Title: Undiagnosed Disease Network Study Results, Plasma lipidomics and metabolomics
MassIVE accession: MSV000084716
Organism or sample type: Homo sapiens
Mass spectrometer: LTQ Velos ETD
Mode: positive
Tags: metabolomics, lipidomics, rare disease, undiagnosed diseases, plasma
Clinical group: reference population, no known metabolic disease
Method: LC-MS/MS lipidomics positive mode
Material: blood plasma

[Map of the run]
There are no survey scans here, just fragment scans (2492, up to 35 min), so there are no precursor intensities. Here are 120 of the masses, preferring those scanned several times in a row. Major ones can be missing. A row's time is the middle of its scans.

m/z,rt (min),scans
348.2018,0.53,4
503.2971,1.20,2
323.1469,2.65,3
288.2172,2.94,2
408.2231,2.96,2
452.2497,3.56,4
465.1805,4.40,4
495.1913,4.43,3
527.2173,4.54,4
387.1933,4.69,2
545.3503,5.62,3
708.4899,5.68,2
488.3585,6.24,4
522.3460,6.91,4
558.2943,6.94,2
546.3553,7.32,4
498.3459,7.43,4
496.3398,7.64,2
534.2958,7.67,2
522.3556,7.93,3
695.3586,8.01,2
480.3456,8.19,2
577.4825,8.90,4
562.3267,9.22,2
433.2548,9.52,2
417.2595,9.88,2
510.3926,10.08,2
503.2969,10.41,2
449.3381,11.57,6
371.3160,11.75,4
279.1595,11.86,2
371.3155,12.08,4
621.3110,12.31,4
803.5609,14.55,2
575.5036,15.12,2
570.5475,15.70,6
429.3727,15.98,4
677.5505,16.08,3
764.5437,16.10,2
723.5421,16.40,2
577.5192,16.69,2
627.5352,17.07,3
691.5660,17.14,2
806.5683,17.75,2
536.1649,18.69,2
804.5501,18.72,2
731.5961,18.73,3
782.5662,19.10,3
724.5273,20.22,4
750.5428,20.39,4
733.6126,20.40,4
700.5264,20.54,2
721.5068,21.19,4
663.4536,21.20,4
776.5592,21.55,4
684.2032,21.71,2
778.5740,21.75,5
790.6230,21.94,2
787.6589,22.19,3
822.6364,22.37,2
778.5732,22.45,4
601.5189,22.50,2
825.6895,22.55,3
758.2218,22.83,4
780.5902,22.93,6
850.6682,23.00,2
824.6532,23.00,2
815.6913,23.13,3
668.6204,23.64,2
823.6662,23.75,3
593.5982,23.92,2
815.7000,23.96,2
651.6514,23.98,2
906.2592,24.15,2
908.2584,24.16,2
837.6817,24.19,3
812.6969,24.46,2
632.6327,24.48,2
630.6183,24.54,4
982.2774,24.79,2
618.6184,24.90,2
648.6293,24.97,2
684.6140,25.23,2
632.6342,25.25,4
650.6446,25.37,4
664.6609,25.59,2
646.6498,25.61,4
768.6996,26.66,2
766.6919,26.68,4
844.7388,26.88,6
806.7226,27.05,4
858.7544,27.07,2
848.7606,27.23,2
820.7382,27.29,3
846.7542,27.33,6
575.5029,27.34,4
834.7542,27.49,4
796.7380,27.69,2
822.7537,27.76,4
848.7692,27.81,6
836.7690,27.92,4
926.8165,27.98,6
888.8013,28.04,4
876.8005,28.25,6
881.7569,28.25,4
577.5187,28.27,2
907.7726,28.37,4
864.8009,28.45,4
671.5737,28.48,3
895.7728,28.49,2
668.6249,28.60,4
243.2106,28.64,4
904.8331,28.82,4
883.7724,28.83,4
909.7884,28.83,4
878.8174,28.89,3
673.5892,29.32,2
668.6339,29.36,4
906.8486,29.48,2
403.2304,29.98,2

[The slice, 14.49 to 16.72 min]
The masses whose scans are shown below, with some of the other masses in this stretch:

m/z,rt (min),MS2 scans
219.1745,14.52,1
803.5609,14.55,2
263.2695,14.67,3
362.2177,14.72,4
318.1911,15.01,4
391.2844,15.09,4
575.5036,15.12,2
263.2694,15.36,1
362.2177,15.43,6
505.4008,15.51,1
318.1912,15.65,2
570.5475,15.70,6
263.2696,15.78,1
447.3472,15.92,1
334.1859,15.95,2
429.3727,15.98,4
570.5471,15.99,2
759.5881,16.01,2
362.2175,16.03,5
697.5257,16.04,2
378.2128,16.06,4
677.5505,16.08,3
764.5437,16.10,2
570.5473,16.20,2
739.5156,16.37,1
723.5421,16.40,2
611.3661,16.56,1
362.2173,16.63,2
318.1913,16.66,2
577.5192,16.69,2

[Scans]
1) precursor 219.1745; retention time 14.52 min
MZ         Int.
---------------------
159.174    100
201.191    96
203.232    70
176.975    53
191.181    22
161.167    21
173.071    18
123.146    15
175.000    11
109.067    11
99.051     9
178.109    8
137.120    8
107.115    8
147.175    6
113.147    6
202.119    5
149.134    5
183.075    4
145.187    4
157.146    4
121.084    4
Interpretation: Ion formula probably C15H23O+.

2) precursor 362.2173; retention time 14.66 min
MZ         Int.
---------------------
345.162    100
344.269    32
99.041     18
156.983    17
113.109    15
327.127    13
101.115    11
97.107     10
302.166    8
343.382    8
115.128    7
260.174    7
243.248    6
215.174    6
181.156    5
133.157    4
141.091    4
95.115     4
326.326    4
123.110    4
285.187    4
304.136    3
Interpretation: Composition C17H32NO7+; not identified further. A better scan would help confirm this.

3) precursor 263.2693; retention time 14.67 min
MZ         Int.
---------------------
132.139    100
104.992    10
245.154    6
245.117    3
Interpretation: Ion formula probably C14H35N2O2+.
Fragment ions: 132.139: C7H18NO+

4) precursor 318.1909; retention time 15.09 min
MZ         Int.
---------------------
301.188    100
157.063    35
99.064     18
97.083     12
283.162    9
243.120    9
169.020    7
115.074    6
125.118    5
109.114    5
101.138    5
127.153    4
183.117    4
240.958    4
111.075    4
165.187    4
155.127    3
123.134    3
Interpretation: Composition C15H28NO6+; not identified further. A better scan would help confirm this.
Fragment ions: 183.117: C14H15+

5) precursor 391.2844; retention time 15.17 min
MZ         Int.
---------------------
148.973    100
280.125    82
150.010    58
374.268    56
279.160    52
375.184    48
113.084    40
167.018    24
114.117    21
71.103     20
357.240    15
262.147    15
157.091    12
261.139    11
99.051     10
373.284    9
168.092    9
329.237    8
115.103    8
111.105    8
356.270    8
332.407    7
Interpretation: Ion formula probably C24H39O4+. Much of the strong signal is not assigned to this ion.

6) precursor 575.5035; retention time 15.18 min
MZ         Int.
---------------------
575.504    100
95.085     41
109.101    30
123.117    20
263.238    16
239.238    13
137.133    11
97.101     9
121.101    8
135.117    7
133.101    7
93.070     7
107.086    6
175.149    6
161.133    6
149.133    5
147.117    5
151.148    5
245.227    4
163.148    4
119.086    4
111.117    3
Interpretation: Composition C37H67O4+; not identified further. Class: Glycerolipids.
Fragment ions: 575.504: precursor | 263.238: C18H31O+ | 245.227: C18H29+ | 239.238: C16H31O+ | 175.149: C13H19+ | 163.148: C12H19+ | 161.133: C12H17+ | 151.148: C11H19+ | 149.133: C11H17+ | 147.117: C11H15+ | 137.133: C10H17+ | 135.117: C10H15+ | 133.101: C10H13+ | 123.117: C9H15+ | 121.101: C9H13+ | 119.086: C9H11+ | 111.117: C8H15+ | 109.101: C8H13+ | 107.086: C8H11+ | 97.101: C7H13+ | 95.085: C7H11+ | 93.070: C7H9+

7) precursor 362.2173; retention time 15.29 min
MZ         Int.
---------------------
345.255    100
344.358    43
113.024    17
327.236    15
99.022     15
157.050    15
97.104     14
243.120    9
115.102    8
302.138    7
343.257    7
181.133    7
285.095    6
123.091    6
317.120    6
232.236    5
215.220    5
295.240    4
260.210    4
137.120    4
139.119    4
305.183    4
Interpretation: Composition C17H32NO7+; not identified further. A better scan would help confirm this.

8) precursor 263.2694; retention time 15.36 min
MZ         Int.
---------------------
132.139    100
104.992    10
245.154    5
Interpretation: Ion formula probably C14H35N2O2+.
Fragment ions: 132.139: C7H18NO+

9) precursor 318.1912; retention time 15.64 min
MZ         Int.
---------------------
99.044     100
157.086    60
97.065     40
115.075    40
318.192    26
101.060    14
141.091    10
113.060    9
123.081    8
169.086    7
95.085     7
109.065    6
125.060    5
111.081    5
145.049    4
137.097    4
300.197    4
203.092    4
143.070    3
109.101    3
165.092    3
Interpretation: Composition C15H28NO6+; not identified further.
Fragment ions: 318.192: precursor | 169.086: C9H13O3+ | 157.086: C8H13O3+ | 145.049: C6H9O4+ | 141.091: C8H13O2+ | 125.060: C7H9O2+ | 123.081: C8H11O+ | 115.075: C6H11O2+ | 113.060: C6H9O2+ | 111.081: C7H11O+ | 109.065: C7H9O+ | 101.060: C5H9O2+ | 99.044: C5H7O2+ | 97.065: C6H9O+ | 95.085: C7H11+

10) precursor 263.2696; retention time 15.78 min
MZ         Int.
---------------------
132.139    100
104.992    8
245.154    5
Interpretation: Ion formula probably C14H35N2O2+.
Fragment ions: 132.139: C7H18NO+

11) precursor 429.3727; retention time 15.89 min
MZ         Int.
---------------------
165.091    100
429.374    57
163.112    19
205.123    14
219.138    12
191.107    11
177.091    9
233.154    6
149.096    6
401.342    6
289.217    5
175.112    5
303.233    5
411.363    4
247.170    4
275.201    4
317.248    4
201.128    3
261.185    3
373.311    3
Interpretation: Composition C29H49O2+; not identified further. Class: Prenol lipids.
Fragment ions: 429.374: precursor | 411.363: C29H47O+ (loss of H2O) | 401.342: C27H45O2+ (loss of C2H4) | 303.233: C20H31O2+ | 289.217: C19H29O2+ | 247.170: C16H23O2+ | 233.154: C15H21O2+ | 219.138: C14H19O2+ | 205.123: C13H17O2+ | 191.107: C12H15O2+ | 177.091: C11H13O2+ | 175.112: C12H15O+ | 165.091: C10H13O2+ | 163.112: C11H15O+ | 149.096: C10H13O+

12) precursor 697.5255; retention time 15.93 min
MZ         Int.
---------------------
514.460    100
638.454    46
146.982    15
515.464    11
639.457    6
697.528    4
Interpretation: Lipid SM 32:1;O2 (C37H75N2O6P, [M+Na]+); chains and positions are not fixed.
Fragment ions: 697.528: precursor | 638.454: C34H66NNaO6P+ (loss of C3H9N) | 146.982: C2H5NaO4P+

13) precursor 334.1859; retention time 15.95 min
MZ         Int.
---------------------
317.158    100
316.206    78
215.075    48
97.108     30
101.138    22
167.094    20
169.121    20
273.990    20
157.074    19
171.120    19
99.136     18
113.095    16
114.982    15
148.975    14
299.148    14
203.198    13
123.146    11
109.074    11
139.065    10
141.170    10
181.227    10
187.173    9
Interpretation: Losses from the precursor: H2O + NH3 to 299.148.

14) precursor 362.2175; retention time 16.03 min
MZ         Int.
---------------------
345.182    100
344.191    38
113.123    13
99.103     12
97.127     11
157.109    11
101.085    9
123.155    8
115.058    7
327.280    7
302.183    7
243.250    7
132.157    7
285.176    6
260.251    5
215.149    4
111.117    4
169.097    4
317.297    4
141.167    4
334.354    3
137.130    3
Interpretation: Composition C17H32NO7+; not identified further. A better scan would help confirm this.

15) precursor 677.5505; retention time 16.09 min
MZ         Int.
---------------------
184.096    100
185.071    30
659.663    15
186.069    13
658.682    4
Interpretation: A weak lead: SM 32:1;O2, C37H75N2O6P, [M+H]+. What was isolated is the M+2 isotope of that ion.

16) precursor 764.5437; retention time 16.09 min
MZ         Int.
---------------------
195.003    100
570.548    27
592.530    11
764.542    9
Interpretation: Ion formula probably C40H79NO10P+. A better scan would help confirm this. Much of the strong signal is not assigned to this ion.

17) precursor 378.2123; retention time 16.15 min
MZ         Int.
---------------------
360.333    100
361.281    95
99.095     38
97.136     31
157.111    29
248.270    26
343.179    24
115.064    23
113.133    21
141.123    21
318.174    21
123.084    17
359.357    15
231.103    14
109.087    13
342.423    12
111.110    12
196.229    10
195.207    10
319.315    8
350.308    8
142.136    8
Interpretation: Ion formula probably C17H32NO8+. A better scan would help confirm this.

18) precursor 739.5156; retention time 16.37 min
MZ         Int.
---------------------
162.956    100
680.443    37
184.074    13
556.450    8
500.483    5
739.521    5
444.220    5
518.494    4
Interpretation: Likely the lipid SM 34:2;O2 (C39H77N2O6P, [M+K]+). A better scan would help confirm this.
Fragment ions: 739.521: precursor | 680.443: C36H68KNO6P+ (loss of C3H9N) | 500.483: C34H62NO+ | 162.956: C2H5KO4P+

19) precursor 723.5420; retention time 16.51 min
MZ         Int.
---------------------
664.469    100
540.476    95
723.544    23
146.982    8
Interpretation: Elutes with scan 18, and together they fit one molecule, C39H77N2O6P, as [M+K]+ there and [M+Na]+ here. A weak lead: SM 34:2;O2, C39H77N2O6P, [M+Na]+.
Fragment ions: 723.544: precursor | 664.469: C36H68NNaO6P+ (loss of C3H9N) | 146.982: C2H5NaO4P+

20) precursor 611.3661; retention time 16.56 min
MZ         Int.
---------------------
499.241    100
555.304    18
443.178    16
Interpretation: Ion formula probably C40H52O3P+. Class: Benzene and substituted derivatives.
Structure candidates for C40H51O3P [M+H]+, most likely first: CC(C)(C)c1ccc(OP(Oc2ccc(-c3ccccc3)cc2)Oc2ccc(C(C)(C)C)cc2C(C)(C)C)c(C(C)(C)C)c1 (in silico) (0.10) | other (0.90)
Fragment ions: 555.304: C36H44O3P+ (loss of C4H8) | 499.241: C32H36O3P+ | 443.178: C28H28O3P+

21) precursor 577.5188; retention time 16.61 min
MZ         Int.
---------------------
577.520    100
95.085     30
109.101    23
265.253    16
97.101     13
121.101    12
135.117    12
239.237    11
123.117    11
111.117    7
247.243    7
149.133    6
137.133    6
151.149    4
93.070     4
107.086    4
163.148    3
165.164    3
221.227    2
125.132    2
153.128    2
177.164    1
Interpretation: Composition C37H69O4+; not identified further. Class: Glycerolipids.
Fragment ions: 577.520: precursor | 265.253: C18H33O+ | 247.243: C18H31+ | 239.237: C16H31O+ | 221.227: C16H29+ | 177.164: C13H21+ | 165.164: C12H21+ | 163.148: C12H19+ | 153.128: C10H17O+ | 151.149: C11H19+ | 149.133: C11H17+ | 137.133: C10H17+ | 135.117: C10H15+ | 125.132: C9H17+ | 123.117: C9H15+ | 121.101: C9H13+ | 111.117: C8H15+ | 109.101: C8H13+ | 107.086: C8H11+ | 97.101: C7H13+ | 95.085: C7H11+ | 93.070: C7H9+

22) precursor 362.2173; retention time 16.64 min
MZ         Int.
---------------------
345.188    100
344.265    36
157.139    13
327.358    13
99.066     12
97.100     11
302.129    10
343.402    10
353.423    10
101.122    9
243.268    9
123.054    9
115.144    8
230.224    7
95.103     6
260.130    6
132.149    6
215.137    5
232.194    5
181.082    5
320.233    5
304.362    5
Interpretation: Composition C17H32NO7+; not identified further. A better scan would help confirm this.

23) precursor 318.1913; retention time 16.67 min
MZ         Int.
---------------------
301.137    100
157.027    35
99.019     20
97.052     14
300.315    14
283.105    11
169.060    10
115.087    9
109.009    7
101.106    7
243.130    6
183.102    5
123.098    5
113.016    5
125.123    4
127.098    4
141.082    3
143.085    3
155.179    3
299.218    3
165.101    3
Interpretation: Composition C15H28NO6+; not identified further. A better scan would help confirm this. Much of the strong signal is not assigned to this ion.

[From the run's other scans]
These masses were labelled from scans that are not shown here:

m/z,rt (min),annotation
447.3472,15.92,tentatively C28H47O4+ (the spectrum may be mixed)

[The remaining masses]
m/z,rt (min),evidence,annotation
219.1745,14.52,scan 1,tentatively C15H23O+
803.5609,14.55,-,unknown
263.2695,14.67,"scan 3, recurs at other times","tentatively C14H35N2O2+ (perhaps background, or a peak's tail)"
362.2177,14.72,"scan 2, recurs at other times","probably C17H32NO7+ (perhaps background, or a peak's tail)"
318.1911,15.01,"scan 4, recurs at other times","probably C15H28NO6+ (perhaps background, or a peak's tail)"
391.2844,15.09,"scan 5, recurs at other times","tentatively C24H39O4+ (the spectrum may be mixed) (perhaps background, or a peak's tail)"
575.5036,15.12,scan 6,C37H67O4+
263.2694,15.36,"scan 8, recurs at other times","tentatively C14H35N2O2+ (perhaps background, or a peak's tail)"
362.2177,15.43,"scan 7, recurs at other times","probably C17H32NO7+ (perhaps background, or a peak's tail)"
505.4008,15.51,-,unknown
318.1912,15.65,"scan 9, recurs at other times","C15H28NO6+ (perhaps background, or a peak's tail)"
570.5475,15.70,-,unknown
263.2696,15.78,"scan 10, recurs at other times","tentatively C14H35N2O2+ (perhaps background, or a peak's tail)"
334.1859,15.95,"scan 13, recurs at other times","unknown (perhaps background, or a peak's tail)"
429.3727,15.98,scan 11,C29H49O2+
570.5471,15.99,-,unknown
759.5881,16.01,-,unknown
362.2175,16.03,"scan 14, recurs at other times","probably C17H32NO7+ (perhaps background, or a peak's tail)"
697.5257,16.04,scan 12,"SM 32:1;O2, C37H75N2O6P [M+Na]+"
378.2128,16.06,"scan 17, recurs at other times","tentatively C17H32NO8+ (perhaps background, or a peak's tail)"
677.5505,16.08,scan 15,perhaps an isotope peak of C37H76N2O6P+
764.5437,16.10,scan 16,tentatively C40H79NO10P+ (the spectrum may be mixed)
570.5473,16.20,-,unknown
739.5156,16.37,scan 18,"likely SM 34:2;O2, C39H77N2O6P [M+K]+"
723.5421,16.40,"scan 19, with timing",probably [M+Na]+ of the molecule that gives 739.5156 (likely SM 34:2;O2)
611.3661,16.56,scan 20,tentatively C40H52O3P+
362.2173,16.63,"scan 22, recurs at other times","probably C17H32NO7+ (perhaps background, or a peak's tail)"
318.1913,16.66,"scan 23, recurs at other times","probably C15H28NO6+ (the spectrum may be mixed) (perhaps background, or a peak's tail)"
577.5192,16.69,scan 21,C37H69O4+

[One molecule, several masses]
- At 16.37 min, 2 masses probably come from one molecule, likely SM 34:2;O2 (C39H77N2O6P): 739.5156 [M+K]+ and 723.5421 [M+Na]+.